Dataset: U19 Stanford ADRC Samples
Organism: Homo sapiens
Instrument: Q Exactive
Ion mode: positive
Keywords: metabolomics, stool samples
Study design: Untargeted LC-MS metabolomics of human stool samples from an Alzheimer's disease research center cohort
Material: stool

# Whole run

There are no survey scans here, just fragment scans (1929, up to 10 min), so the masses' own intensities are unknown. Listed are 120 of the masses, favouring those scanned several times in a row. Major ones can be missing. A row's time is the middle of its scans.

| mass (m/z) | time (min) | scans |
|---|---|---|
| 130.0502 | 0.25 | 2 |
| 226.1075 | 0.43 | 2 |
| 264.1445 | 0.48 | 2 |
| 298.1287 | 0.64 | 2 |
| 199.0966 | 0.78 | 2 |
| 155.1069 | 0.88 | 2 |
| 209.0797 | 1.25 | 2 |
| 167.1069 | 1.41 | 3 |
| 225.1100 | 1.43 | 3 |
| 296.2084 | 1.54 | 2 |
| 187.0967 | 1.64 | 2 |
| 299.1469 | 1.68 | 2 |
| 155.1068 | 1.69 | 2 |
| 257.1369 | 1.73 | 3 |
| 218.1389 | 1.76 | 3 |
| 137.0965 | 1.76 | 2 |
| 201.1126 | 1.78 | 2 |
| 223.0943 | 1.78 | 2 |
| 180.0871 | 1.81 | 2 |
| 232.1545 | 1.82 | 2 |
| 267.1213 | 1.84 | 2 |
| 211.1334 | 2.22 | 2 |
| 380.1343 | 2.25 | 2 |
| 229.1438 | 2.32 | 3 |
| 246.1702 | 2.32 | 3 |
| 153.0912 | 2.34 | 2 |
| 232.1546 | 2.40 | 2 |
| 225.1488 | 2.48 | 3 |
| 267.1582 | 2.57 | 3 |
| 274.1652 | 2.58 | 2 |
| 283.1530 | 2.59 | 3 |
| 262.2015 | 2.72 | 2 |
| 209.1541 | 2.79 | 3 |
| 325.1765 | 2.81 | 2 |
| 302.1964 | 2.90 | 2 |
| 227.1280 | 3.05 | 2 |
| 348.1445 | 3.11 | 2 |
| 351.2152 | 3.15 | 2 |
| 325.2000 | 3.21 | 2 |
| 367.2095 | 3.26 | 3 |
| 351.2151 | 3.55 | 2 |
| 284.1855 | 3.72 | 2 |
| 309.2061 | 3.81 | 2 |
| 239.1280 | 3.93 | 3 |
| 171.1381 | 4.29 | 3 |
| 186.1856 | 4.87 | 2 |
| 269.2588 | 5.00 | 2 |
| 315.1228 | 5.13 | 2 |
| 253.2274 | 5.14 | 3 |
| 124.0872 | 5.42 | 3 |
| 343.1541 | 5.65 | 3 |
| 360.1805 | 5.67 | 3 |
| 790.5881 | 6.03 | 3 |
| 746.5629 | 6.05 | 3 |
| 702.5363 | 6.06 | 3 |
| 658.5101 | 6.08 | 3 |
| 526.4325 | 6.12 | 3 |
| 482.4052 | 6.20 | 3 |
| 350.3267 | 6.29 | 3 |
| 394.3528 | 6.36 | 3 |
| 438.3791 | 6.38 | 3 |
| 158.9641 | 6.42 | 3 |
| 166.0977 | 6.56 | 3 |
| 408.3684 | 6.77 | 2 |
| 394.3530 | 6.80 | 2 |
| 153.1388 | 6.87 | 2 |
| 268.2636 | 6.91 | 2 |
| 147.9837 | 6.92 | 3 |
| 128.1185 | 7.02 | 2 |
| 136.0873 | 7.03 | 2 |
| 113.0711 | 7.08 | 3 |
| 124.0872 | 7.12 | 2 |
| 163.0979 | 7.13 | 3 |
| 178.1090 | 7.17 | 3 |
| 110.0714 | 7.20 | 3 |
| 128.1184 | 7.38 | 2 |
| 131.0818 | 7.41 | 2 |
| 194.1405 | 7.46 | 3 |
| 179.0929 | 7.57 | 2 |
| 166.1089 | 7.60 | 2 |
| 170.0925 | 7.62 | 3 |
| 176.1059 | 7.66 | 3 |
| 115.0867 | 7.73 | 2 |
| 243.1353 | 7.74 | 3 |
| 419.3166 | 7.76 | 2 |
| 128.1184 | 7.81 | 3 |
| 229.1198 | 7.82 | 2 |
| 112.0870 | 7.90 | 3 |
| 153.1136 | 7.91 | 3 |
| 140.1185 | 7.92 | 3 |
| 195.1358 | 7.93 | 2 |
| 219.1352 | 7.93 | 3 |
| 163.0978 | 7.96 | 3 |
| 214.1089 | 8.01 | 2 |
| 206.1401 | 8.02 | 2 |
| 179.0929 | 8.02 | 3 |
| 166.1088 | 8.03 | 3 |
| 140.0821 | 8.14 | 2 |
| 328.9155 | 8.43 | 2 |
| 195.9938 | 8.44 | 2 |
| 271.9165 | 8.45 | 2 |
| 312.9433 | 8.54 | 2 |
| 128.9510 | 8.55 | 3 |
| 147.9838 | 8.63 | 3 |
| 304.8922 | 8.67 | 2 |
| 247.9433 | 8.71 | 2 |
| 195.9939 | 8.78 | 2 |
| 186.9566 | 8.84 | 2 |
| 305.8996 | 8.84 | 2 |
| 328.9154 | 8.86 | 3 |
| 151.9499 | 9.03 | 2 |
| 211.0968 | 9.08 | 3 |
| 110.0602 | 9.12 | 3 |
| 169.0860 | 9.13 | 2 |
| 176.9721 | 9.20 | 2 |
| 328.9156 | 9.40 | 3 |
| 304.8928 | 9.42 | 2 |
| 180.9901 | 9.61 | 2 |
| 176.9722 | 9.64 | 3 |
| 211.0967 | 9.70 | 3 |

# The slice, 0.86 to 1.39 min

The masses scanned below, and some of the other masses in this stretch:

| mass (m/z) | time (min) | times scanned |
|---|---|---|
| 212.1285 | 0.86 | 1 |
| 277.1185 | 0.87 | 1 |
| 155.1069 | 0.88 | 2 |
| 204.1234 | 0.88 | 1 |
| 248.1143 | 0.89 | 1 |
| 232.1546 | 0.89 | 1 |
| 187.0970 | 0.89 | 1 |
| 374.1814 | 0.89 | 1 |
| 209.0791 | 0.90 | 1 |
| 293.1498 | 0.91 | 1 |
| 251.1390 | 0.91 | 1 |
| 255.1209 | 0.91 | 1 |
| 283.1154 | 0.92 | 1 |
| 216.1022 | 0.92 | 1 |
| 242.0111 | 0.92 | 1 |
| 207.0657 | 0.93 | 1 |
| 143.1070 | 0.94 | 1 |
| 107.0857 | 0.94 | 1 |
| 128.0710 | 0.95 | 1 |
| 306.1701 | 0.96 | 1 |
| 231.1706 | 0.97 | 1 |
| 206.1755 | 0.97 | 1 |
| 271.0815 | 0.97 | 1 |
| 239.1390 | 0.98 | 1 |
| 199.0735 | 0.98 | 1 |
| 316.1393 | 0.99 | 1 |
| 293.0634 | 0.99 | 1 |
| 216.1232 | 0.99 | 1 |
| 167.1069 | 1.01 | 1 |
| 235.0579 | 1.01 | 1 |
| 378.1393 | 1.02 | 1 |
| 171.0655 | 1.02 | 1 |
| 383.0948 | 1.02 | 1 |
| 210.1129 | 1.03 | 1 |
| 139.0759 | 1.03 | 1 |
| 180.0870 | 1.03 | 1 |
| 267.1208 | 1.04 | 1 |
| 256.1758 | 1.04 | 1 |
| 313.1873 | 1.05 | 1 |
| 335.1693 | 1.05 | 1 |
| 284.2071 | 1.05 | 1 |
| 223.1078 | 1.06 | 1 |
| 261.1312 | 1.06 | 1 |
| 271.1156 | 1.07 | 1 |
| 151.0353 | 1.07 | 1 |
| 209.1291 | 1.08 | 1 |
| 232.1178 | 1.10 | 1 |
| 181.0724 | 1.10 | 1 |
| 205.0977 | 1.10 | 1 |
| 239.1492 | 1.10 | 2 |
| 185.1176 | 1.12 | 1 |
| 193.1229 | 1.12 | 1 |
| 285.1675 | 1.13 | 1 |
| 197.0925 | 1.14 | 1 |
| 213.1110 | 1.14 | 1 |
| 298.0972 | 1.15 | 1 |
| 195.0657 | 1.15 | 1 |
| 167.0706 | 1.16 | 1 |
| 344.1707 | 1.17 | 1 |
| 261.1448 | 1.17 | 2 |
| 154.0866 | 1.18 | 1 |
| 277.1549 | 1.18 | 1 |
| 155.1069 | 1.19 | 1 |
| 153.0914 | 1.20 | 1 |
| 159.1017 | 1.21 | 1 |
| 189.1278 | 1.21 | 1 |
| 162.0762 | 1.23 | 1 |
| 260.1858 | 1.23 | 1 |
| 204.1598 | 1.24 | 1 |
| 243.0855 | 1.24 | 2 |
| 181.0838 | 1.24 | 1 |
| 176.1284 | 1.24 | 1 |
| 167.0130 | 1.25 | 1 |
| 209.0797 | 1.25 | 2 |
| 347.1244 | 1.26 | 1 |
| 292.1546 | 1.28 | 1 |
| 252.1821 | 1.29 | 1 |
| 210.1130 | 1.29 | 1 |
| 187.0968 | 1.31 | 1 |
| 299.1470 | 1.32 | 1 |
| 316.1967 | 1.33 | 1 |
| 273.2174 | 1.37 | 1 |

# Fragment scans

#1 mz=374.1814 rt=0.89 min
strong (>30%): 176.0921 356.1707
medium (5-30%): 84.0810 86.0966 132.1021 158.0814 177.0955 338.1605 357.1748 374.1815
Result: Best ion formula, uncertain: C17H28NO8+.
Peak formulas, by exact mass:
374.1815: C17H28NO8+ precursor
356.1707: C17H26NO7+
338.1605: C17H24NO6+
176.0921: C7H14NO4+
158.0814: C7H12NO3+
132.1021: C6H14NO2+
86.0966: C5H12N+
84.0810: C5H10N+

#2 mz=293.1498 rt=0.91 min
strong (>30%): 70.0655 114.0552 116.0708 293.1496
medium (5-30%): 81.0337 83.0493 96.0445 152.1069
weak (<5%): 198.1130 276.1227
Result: Formula C15H20N2O4 ([M+H]+), rings plus double bonds: 7. No structure assigned.
Peak formulas, by exact mass:
293.1496: C15H21N2O4+ precursor
276.1227: C15H18NO4+
198.1130: C10H16NO3+
152.1069: C9H14NO+
116.0708: C5H10NO2+
114.0552: C5H8NO2+
96.0445: C5H6NO+
83.0493: C5H7O+
81.0337: C5H5O+
70.0655: C4H8N+

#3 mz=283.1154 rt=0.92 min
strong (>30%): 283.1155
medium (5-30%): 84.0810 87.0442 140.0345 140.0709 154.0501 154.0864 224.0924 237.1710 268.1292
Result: By mass alone: 154.0864 C8H12NO2+, 140.0709 C7H10NO2+, 87.0442 C4H7O2+, 84.0810 C5H10N+. Often a marker: 84.0810 (lysine or pipecolate immonium); isomers are possible.

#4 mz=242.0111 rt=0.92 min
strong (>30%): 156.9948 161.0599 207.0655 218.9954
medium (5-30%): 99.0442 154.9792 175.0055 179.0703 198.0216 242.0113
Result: Likely iron adduct ion: FeC8H12NO4+.

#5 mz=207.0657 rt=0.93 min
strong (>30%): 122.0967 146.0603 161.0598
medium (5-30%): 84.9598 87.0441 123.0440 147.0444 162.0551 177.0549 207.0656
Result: Best ion formula, uncertain: C11H11O4+.

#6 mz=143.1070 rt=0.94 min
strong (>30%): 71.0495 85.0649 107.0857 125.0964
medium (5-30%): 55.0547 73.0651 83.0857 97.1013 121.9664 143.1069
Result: Composition C8H15O2+; not identified further.
Peak formulas, by exact mass:
143.1069: C8H15O2+ precursor
125.0964: C8H13O+
107.0857: C8H11+
97.1013: C7H13+
85.0649: C5H9O+
83.0857: C6H11+
73.0651: C4H9O+
71.0495: C4H7O+
55.0547: C4H7+

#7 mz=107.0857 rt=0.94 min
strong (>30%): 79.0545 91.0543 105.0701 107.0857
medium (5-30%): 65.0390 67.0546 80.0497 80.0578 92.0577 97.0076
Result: Composition C8H11+; not identified further.
Chance of each structure for C8H12O [M+H-H2O]+:
2,5-dimethylcyclohexa-2,4-dien-1-ol, CC1=CC=C(C)C(O)C1, p=0.07
1,5-dimethylcyclohexa-2,4-dien-1-ol, CC1=CC=CC(C)(O)C1, p=0.06
1,4-dimethylcyclohexa-2,4-dien-1-ol, CC1=CCC(C)(O)C=C1, p=0.05
not listed, p=0.82
Peak formulas, by exact mass:
107.0857: C8H11+ precursor
91.0543: C7H7+
79.0545: C6H7+
67.0546: C5H7+
65.0390: C5H5+

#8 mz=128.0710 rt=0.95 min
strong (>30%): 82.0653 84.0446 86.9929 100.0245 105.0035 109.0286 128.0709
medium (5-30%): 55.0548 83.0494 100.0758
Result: Composition C6H10NO2+; not identified further.

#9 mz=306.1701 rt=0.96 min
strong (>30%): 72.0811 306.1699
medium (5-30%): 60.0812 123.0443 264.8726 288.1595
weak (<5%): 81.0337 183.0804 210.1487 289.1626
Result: Best ion formula, uncertain: C17H24NO4+.
Peak formulas, by exact mass:
306.1699: C17H24NO4+ precursor
288.1595: C17H22NO3+
210.1487: C12H20NO2+
123.0443: C7H7O2+
81.0337: C5H5O+
72.0811: C4H10N+
60.0812: C3H10N+

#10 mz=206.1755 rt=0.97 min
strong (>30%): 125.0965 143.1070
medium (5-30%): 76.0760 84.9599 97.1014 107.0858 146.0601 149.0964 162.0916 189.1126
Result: Composition C10H24NO3+; not identified further.
Peak formulas, by exact mass:
143.1070: C8H15O2+
125.0965: C8H13O+
107.0858: C8H11+
97.1014: C7H13+

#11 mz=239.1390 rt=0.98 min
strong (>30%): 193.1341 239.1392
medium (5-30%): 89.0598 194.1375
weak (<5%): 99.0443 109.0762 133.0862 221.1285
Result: Composition C12H19N2O3+; not identified further.
Peak formulas, by exact mass:
239.1392: C12H19N2O3+ precursor
193.1341: C11H17N2O+

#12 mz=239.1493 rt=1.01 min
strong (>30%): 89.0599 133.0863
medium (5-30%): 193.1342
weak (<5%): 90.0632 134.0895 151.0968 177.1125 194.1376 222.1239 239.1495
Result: Composition C10H23O6+; not identified further. Likely class: Organooxygen compounds. Possibly formed in the source.
Peak formulas, by exact mass:
239.1495: C10H23O6+ precursor
133.0863: C6H13O3+
89.0599: C4H9O2+

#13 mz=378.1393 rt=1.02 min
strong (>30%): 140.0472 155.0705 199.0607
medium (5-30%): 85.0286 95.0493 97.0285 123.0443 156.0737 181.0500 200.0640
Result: [M+NH4]+ of C15H20O10: Glucosyringic acid, COc1cc(C(=O)O)cc(OC)c1OC1OC(CO)C(O)C(O)C1O, or an isomer much like it. Likely class: Tannins.
Chance of each structure for C15H20O10 [M+NH4]+:
Glucosyringic acid, COc1cc(C(=O)O)cc(OC)c1OC1OC(CO)C(O)C(O)C1O, p=0.40
Benzoic acid + 1O, 2MeO, O-Hex, COc1cc(C(=O)OC2OC(CO)C(O)C(O)C2O)cc(OC)c1O, p=0.12
not listed, p=0.48
Peak formulas, by exact mass:
199.0607: C9H11O5+
181.0500: C9H9O4+
155.0705: C8H11O3+
140.0472: C7H8O3+•
123.0443: C7H7O2+
97.0285: C5H5O2+
95.0493: C6H7O+
85.0286: C4H5O2+

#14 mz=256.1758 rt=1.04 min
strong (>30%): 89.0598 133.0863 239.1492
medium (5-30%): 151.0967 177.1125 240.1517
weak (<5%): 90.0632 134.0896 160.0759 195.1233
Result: C10H22O6, seen as [M+NH4]+; assigned to pentaethylene glycol, OCCOCCOCCOCCOCCO. Likely class: Organooxygen compounds.
Chance of each structure for C10H22O6 [M+NH4]+:
pentaethylene glycol, OCCOCCOCCOCCOCCO, p=0.91
not listed, p=0.09
Peak formulas, by exact mass:
239.1492: C10H23O6+
177.1125: C8H17O4+ (*CCOCCOCCOCCO)
151.0967: C6H15O4+ (*OCCOCCOCCO)
133.0863: C6H13O3+ (*CCOCCOCCO)
89.0598: C4H9O2+ (*CCOCCO)

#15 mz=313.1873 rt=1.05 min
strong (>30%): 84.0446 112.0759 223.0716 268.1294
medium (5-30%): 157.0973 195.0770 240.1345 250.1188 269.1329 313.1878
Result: Likely formula C14H24N4O4 ([M+H]+, ion C14H25N4O4+).
Chance of each structure for C14H24N4O4 [M+H]+:
CCNC(=O)CCC1NC(=O)C(CCC(=O)NCC)NC1=O, p=0.26
not listed, p=0.74
Peak formulas, by exact mass:
313.1878: C14H25N4O4+ precursor
268.1294: C12H18N3O4+
250.1188: C12H16N3O3+
240.1345: C11H18N3O3+
195.0770: C9H11N2O3+
157.0973: C7H13N2O2+
112.0759: C6H10NO+
84.0446: C4H6NO+

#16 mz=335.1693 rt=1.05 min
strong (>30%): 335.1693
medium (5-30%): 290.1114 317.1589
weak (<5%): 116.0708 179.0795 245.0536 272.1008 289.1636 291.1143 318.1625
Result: Elutes with scan 15, and the two masses fit one molecule, C14H24N4O4, as [M+H]+ there and [M+Na]+ here. So this ion is probably C14H24N4NaO4+.
Peak formulas, by exact mass:
335.1693: C14H24N4NaO4+ precursor
317.1589: C14H22N4NaO3+
290.1114: C12H17N3NaO4+
289.1636: C13H22N4NaO2+
179.0795: C7H12N2NaO2+
116.0708: C5H10NO2+

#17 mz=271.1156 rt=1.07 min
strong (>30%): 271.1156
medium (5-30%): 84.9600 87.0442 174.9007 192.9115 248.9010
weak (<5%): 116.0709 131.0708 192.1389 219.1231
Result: By mass alone: 131.0708 C6H11O3+, 116.0709 C5H10NO2+, 87.0442 C4H7O2+.

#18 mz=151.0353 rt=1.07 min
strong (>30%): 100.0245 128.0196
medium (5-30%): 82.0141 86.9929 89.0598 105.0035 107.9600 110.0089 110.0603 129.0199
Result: Likely magnesium adduct ion: MgC5H7N2O2+.

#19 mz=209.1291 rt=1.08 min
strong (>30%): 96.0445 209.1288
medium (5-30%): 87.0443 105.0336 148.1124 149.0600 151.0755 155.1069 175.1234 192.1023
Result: Best ion formula, uncertain: C11H17N2O2+.
Peak formulas, by exact mass:
209.1288: C11H17N2O2+ precursor
192.1023: C11H14NO2+
155.1069: C9H15O2+
151.0755: C9H11O2+
149.0600: C9H9O2+
148.1124: C10H14N+
105.0336: C7H5O+
96.0445: C5H6NO+
87.0443: C4H7O2+

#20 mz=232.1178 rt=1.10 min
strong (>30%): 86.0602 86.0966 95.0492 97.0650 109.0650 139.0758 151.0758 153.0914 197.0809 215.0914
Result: Composition C10H18NO5+; not identified further.
Peak formulas, by exact mass:
215.0914: C10H15O5+
197.0809: C10H13O4+
153.0914: C9H13O2+
151.0758: C9H11O2+
139.0758: C8H11O2+
109.0650: C7H9O+
97.0650: C6H9O+
95.0492: C6H7O+

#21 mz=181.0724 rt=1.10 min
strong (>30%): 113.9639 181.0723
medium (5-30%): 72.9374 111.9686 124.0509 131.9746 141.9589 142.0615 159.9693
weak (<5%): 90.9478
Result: Composition C7H9N4O2+; not identified further.

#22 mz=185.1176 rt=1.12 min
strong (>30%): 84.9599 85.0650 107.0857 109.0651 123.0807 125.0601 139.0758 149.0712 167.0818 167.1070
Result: Likely formula C10H16O3 ([M+H]+, ion C10H17O3+).
Peak formulas, by exact mass:
167.1070: C10H15O2+
139.0758: C8H11O2+
125.0601: C7H9O2+
123.0807: C8H11O+
109.0651: C7H9O+
107.0857: C8H11+
85.0650: C5H9O+

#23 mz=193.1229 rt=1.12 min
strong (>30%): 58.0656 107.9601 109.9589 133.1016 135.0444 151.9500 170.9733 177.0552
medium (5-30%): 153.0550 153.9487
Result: Likely formula C12H16O2 ([M+H]+, ion C12H17O2+).

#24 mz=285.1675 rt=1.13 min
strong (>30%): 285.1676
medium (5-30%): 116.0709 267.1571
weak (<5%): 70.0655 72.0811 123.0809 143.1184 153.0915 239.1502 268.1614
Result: Mass differences fit H2O to 267.1571. Ranked ion formulas (unconfirmed): C11H21N6O3+ 0.89. If right, neutral C11H20N6O3, [M+H]+. Under C11H21N6O3+: fragment formulas: 267.1571 C11H19N6O2+, 143.1184 C7H15N2O+, 116.0709 C5H10NO2+, 72.0811 C4H10N+, 70.0655 C4H8N+.

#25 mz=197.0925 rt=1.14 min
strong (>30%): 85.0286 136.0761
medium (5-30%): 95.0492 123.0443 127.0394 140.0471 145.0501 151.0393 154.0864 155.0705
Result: C9H13N2O3+ fits the precursor's mass; [M+H]+ of C9H12N2O3. Structure not assigned.
Peak formulas, by exact mass:
155.0705: C8H11O3+
154.0864: C8H12NO2+
151.0393: C8H7O3+
140.0471: C7H8O3+•
136.0761: C8H10NO+
127.0394: C6H7O3+
123.0443: C7H7O2+
95.0492: C6H7O+
85.0286: C4H5O2+

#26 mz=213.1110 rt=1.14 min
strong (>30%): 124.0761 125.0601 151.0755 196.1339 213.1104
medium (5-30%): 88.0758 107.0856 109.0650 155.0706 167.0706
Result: Best ion formula, uncertain: C9H18NaO4+. The call may need more than this one scan.

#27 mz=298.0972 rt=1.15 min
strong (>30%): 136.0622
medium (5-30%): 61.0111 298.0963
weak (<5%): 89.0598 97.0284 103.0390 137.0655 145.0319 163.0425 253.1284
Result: Putatively 5'-methylthioadenosine (C11H15N5O3S, [M+H]+): CSCC1OC(n2cnc3c(N)ncnc32)C(O)C1O. Belongs to 5-deoxyribonucleosides.
Peak formulas, by exact mass:
298.0963: C11H16N5O3S+ precursor
163.0425: C6H11O3S+ (*C1OC(CSC)C(O)C1O)
145.0319: C6H9O2S+
136.0622: C5H6N5+ protonated adenine
97.0284: C5H5O2+
61.0111: C2H5S+

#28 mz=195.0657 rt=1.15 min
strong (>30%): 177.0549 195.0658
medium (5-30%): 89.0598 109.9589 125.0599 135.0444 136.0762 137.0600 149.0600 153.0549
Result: Formula only (level 4): C10H10O4, [M+H]+.
Peak formulas, by exact mass:
195.0658: C10H11O4+ precursor
177.0549: C10H9O3+
153.0549: C8H9O3+
149.0600: C9H9O2+
137.0600: C8H9O2+
135.0444: C8H7O2+
125.0599: C7H9O2+

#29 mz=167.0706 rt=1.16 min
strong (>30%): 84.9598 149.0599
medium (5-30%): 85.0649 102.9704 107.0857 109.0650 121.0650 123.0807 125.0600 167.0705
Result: Likely formula C9H10O3 ([M+H]+, ion C9H11O3+).
Chance of each structure for C9H10O3 [M+H]+:
3-phenyllactic acid, O=C(O)C(O)Cc1ccccc1, p=0.06
3-[5-(hydroxymethyl)furan-2-yl]-2-methylprop-2-enal, CC(C=O)=Cc1ccc(CO)o1, p=0.04
not listed, p=0.90
Peak formulas, by exact mass:
167.0705: C9H11O3+ precursor
149.0599: C9H9O2+
125.0600: C7H9O2+
123.0807: C8H11O+
121.0650: C8H9O+
109.0650: C7H9O+
85.0649: C5H9O+

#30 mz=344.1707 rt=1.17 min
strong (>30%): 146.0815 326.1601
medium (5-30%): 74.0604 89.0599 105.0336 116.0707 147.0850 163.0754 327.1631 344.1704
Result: Best ion formula, uncertain: C16H26NO7+.
Peak formulas, by exact mass:
344.1704: C16H26NO7+ precursor
326.1601: C16H24NO6+
163.0754: C10H11O2+
146.0815: C6H12NO3+
116.0707: C5H10NO2+
105.0336: C7H5O+
89.0599: C4H9O2+
74.0604: C3H8NO+

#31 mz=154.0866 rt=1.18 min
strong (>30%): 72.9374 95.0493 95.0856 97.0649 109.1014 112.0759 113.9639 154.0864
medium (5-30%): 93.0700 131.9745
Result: Composition C8H12NO2+; not identified further.
Peak formulas, by exact mass:
154.0864: C8H12NO2+ precursor
112.0759: C6H10NO+
97.0649: C6H9O+
95.0856: C7H11+
95.0493: C6H7O+
93.0700: C7H9+

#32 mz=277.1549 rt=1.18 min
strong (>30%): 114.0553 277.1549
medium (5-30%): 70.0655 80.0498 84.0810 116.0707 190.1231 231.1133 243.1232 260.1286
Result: Likely formula C15H20N2O3 ([M+H]+, ion C15H21N2O3+).
Peak formulas, by exact mass:
277.1549: C15H21N2O3+ precursor
260.1286: C15H18NO3+
231.1133: C13H15N2O2+
190.1231: C12H16NO+
116.0707: C5H10NO2+
114.0553: C5H8NO2+
84.0810: C5H10N+
80.0498: C5H6N+
70.0655: C4H8N+

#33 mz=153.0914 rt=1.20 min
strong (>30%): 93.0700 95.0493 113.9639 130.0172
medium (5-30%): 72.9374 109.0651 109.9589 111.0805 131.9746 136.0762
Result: Likely formula C9H12O2 ([M+H]+, ion C9H13O2+).

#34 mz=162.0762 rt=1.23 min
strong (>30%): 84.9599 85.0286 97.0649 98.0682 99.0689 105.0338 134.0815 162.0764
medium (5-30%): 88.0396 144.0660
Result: Composition C6H12NO4+; not identified further.

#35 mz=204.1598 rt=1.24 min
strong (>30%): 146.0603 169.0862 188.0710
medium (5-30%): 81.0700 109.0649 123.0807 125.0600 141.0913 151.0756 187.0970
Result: Best ion formula, uncertain: C10H22NO3+. Another ion of the same compound would help confirm this. Much of the strong signal is not assigned to this ion.

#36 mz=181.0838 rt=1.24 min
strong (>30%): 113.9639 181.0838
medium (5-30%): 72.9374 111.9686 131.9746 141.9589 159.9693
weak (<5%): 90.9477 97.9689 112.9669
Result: Composition C8H14NaO3+; not identified further. Another ion of the same compound would help confirm this. Much of the strong signal is not assigned to this ion.

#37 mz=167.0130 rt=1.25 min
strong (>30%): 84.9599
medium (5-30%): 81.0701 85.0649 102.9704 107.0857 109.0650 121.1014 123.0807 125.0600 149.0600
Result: Likely calcium adduct ion: CaC5H7N2O2+.

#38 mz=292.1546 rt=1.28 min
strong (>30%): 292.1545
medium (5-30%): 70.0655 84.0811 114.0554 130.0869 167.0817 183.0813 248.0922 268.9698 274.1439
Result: Best ion formula, uncertain: C16H22NO4+. This scan alone may not settle the call.
Peak formulas, by exact mass:
292.1545: C16H22NO4+ precursor
274.1439: C16H20NO3+
248.0922: C13H14NO4+
183.0813: C13H11O+
130.0869: C6H12NO2+
114.0554: C5H8NO2+
84.0811: C5H10N+
70.0655: C4H8N+

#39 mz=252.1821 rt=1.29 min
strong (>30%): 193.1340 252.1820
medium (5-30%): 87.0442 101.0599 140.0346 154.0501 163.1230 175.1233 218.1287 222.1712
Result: Best ion formula, uncertain: C12H22N5O+.

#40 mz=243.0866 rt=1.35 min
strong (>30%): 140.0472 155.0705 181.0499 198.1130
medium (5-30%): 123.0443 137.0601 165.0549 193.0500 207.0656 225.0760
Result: [M+H]+ of C11H14O6; a weak lead is 2,3-dihydroxy-1-(4-hydroxy-3,5-dimethoxyphenyl)propan-1-one, COc1cc(C(=O)C(O)CO)cc(OC)c1O or something close to it. Likely class: Organooxygen compounds.
Chance of each structure for C11H14O6 [M+H]+:
2,3-dihydroxy-1-(4-hydroxy-3,5-dimethoxyphenyl)propan-1-one, COc1cc(C(=O)C(O)CO)cc(OC)c1O, p=0.42
not listed, p=0.58
Peak formulas, by exact mass:
225.0760: C11H13O5+
207.0656: C11H11O4+
193.0500: C10H9O4+
181.0499: C9H9O4+
165.0549: C9H9O3+
155.0705: C8H11O3+
140.0472: C7H8O3+•
137.0601: C8H9O2+
123.0443: C7H7O2+

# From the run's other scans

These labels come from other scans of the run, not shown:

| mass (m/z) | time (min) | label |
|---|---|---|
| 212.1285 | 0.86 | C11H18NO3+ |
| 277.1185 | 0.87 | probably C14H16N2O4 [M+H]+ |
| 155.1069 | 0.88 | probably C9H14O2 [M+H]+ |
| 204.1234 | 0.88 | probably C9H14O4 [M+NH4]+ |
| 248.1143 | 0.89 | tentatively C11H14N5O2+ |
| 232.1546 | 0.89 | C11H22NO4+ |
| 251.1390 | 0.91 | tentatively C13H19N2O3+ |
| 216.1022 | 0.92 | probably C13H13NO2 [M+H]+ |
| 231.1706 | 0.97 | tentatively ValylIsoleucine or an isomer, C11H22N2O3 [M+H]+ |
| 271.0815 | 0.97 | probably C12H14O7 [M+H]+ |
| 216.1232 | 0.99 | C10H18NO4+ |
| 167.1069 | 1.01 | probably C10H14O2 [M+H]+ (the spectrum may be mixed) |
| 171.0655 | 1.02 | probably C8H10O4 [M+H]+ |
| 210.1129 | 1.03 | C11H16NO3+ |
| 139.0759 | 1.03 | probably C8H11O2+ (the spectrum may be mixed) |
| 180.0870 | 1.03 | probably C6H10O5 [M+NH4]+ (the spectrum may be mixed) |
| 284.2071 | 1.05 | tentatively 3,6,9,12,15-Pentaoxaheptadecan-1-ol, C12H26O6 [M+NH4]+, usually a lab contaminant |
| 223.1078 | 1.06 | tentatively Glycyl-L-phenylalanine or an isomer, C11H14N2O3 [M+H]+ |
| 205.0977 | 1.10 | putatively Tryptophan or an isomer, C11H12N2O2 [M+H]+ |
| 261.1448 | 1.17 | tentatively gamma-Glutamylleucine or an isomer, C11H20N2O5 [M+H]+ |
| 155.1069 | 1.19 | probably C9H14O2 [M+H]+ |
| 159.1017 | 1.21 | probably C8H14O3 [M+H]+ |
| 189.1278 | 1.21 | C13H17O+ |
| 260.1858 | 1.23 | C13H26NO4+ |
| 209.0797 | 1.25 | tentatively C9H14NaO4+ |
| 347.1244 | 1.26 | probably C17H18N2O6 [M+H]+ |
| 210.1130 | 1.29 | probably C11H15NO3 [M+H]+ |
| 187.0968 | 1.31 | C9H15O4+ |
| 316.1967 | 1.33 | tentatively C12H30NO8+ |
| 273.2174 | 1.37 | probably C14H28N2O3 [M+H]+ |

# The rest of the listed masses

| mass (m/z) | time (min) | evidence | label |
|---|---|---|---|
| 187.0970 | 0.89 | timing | probably [M+H]+ of the molecule that gives 204.1234 (C9H14O4) |
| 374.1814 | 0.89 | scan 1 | tentatively C17H28NO8+ |
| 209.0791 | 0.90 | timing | probably [M+Na]+ of the molecule that gives 204.1234 (C9H14O4) |
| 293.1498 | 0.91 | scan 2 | probably C15H20N2O4 [M+H]+ |
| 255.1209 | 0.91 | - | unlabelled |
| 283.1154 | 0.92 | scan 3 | unlabelled |
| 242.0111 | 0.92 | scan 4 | probably an iron adduct ion |
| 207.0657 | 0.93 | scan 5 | tentatively C11H11O4+ |
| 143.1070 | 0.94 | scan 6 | C8H15O2+ |
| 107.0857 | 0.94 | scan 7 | C8H11+ |
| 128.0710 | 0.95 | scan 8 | probably C6H10NO2+ |
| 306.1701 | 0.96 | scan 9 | tentatively C17H24NO4+ |
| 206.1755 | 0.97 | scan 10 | C10H24NO3+ |
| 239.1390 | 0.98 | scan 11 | C12H19N2O3+ |
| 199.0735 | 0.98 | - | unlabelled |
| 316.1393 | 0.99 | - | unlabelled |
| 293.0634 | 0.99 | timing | probably [M+Na]+ of the molecule that gives 271.0815 (C12H14O7) |
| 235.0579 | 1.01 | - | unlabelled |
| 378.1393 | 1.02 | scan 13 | Glucosyringic acid or an isomer, C15H20O10 [M+NH4]+ |
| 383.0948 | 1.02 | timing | probably [M+Na]+ of the molecule that gives 378.1393 (Glucosyringic acid or an isomer) |
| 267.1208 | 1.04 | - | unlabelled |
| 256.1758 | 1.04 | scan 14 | pentaethylene glycol, C10H22O6 [M+NH4]+, usually a lab contaminant |
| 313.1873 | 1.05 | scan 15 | probably C14H24N4O4 [M+H]+ |
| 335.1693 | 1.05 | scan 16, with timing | probably [M+Na]+ of the molecule that gives 313.1873 (C14H24N4O4) |
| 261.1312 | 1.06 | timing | probably [M+Na]+ of the molecule that gives 256.1758 (pentaethylene glycol), usually a lab contaminant |
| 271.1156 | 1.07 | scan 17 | unlabelled |
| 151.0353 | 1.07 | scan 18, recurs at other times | probably a magnesium adduct ion (perhaps background, or a peak's tail) |
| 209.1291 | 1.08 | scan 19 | tentatively C11H17N2O2+ |
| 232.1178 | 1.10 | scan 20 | C10H18NO5+ |
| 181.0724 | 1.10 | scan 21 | probably C7H9N4O2+ |
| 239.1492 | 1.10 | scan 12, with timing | probably [M+H]+ of the molecule that gives 256.1758 (pentaethylene glycol), usually a lab contaminant |
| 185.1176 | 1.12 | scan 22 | probably C10H16O3 [M+H]+ |
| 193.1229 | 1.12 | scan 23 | probably C12H16O2 [M+H]+ |
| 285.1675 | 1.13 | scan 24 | unlabelled |
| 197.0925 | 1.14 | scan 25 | probably C9H12N2O3 [M+H]+ |
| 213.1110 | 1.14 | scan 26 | tentatively C9H18NaO4+ |
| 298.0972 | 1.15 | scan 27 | putatively 5'-methylthioadenosine, C11H15N5O3S [M+H]+ |
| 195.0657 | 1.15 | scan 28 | probably C10H10O4 [M+H]+ |
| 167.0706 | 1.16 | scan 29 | probably C9H10O3 [M+H]+ |
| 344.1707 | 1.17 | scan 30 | tentatively C16H26NO7+ |
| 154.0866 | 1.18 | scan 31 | C8H12NO2+ |
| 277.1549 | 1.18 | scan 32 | probably C15H20N2O3 [M+H]+ |
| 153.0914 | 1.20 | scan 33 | probably C9H12O2 [M+H]+ |
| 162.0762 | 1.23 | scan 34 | probably C6H12NO4+ |
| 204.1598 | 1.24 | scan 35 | tentatively C10H22NO3+ (the spectrum may be mixed) |
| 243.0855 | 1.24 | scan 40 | tentatively 2,3-dihydroxy-1-(4-hydroxy-3,5-dimethoxyphenyl)propan-1-one or an isomer, C11H14O6 [M+H]+ |
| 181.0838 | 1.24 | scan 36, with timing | probably [M+Na]+ of the molecule that gives 159.1017 (C8H14O3) |
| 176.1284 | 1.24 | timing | probably [M+NH4]+ of the molecule that gives 159.1017 (C8H14O3) |
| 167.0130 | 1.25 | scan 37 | probably a calcium adduct ion |
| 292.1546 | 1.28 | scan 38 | tentatively C16H22NO4+ |
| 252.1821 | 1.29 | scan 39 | tentatively C12H22N5O+ |
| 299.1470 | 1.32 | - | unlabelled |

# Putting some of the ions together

- At 0.88 min, 3 masses probably come from one molecule, C9H14O4: 204.1234 [M+NH4]+, 187.0970 [M+H]+ and 209.0791 [M+Na]+.
- At 0.97 min, 2 masses probably come from one molecule, C12H14O7: 271.0815 [M+H]+ and 293.0634 [M+Na]+.
- At 1.02 min, 2 masses probably come from one molecule, Glucosyringic acid or an isomer (C15H20O10): 378.1393 [M+NH4]+ and 383.0948 [M+Na]+.
- At 1.04 min, 3 masses probably come from one molecule, pentaethylene glycol (C10H22O6), usually a lab contaminant: 256.1758 [M+NH4]+, 239.1492 [M+H]+ and 261.1312 [M+Na]+.
- At 1.05 min, 2 masses probably come from one molecule, C14H24N4O4: 313.1873 [M+H]+ and 335.1693 [M+Na]+.
- At 1.21 min, 3 masses probably come from one molecule, C8H14O3: 159.1017 [M+H]+, 181.0838 [M+Na]+ and 176.1284 [M+NH4]+.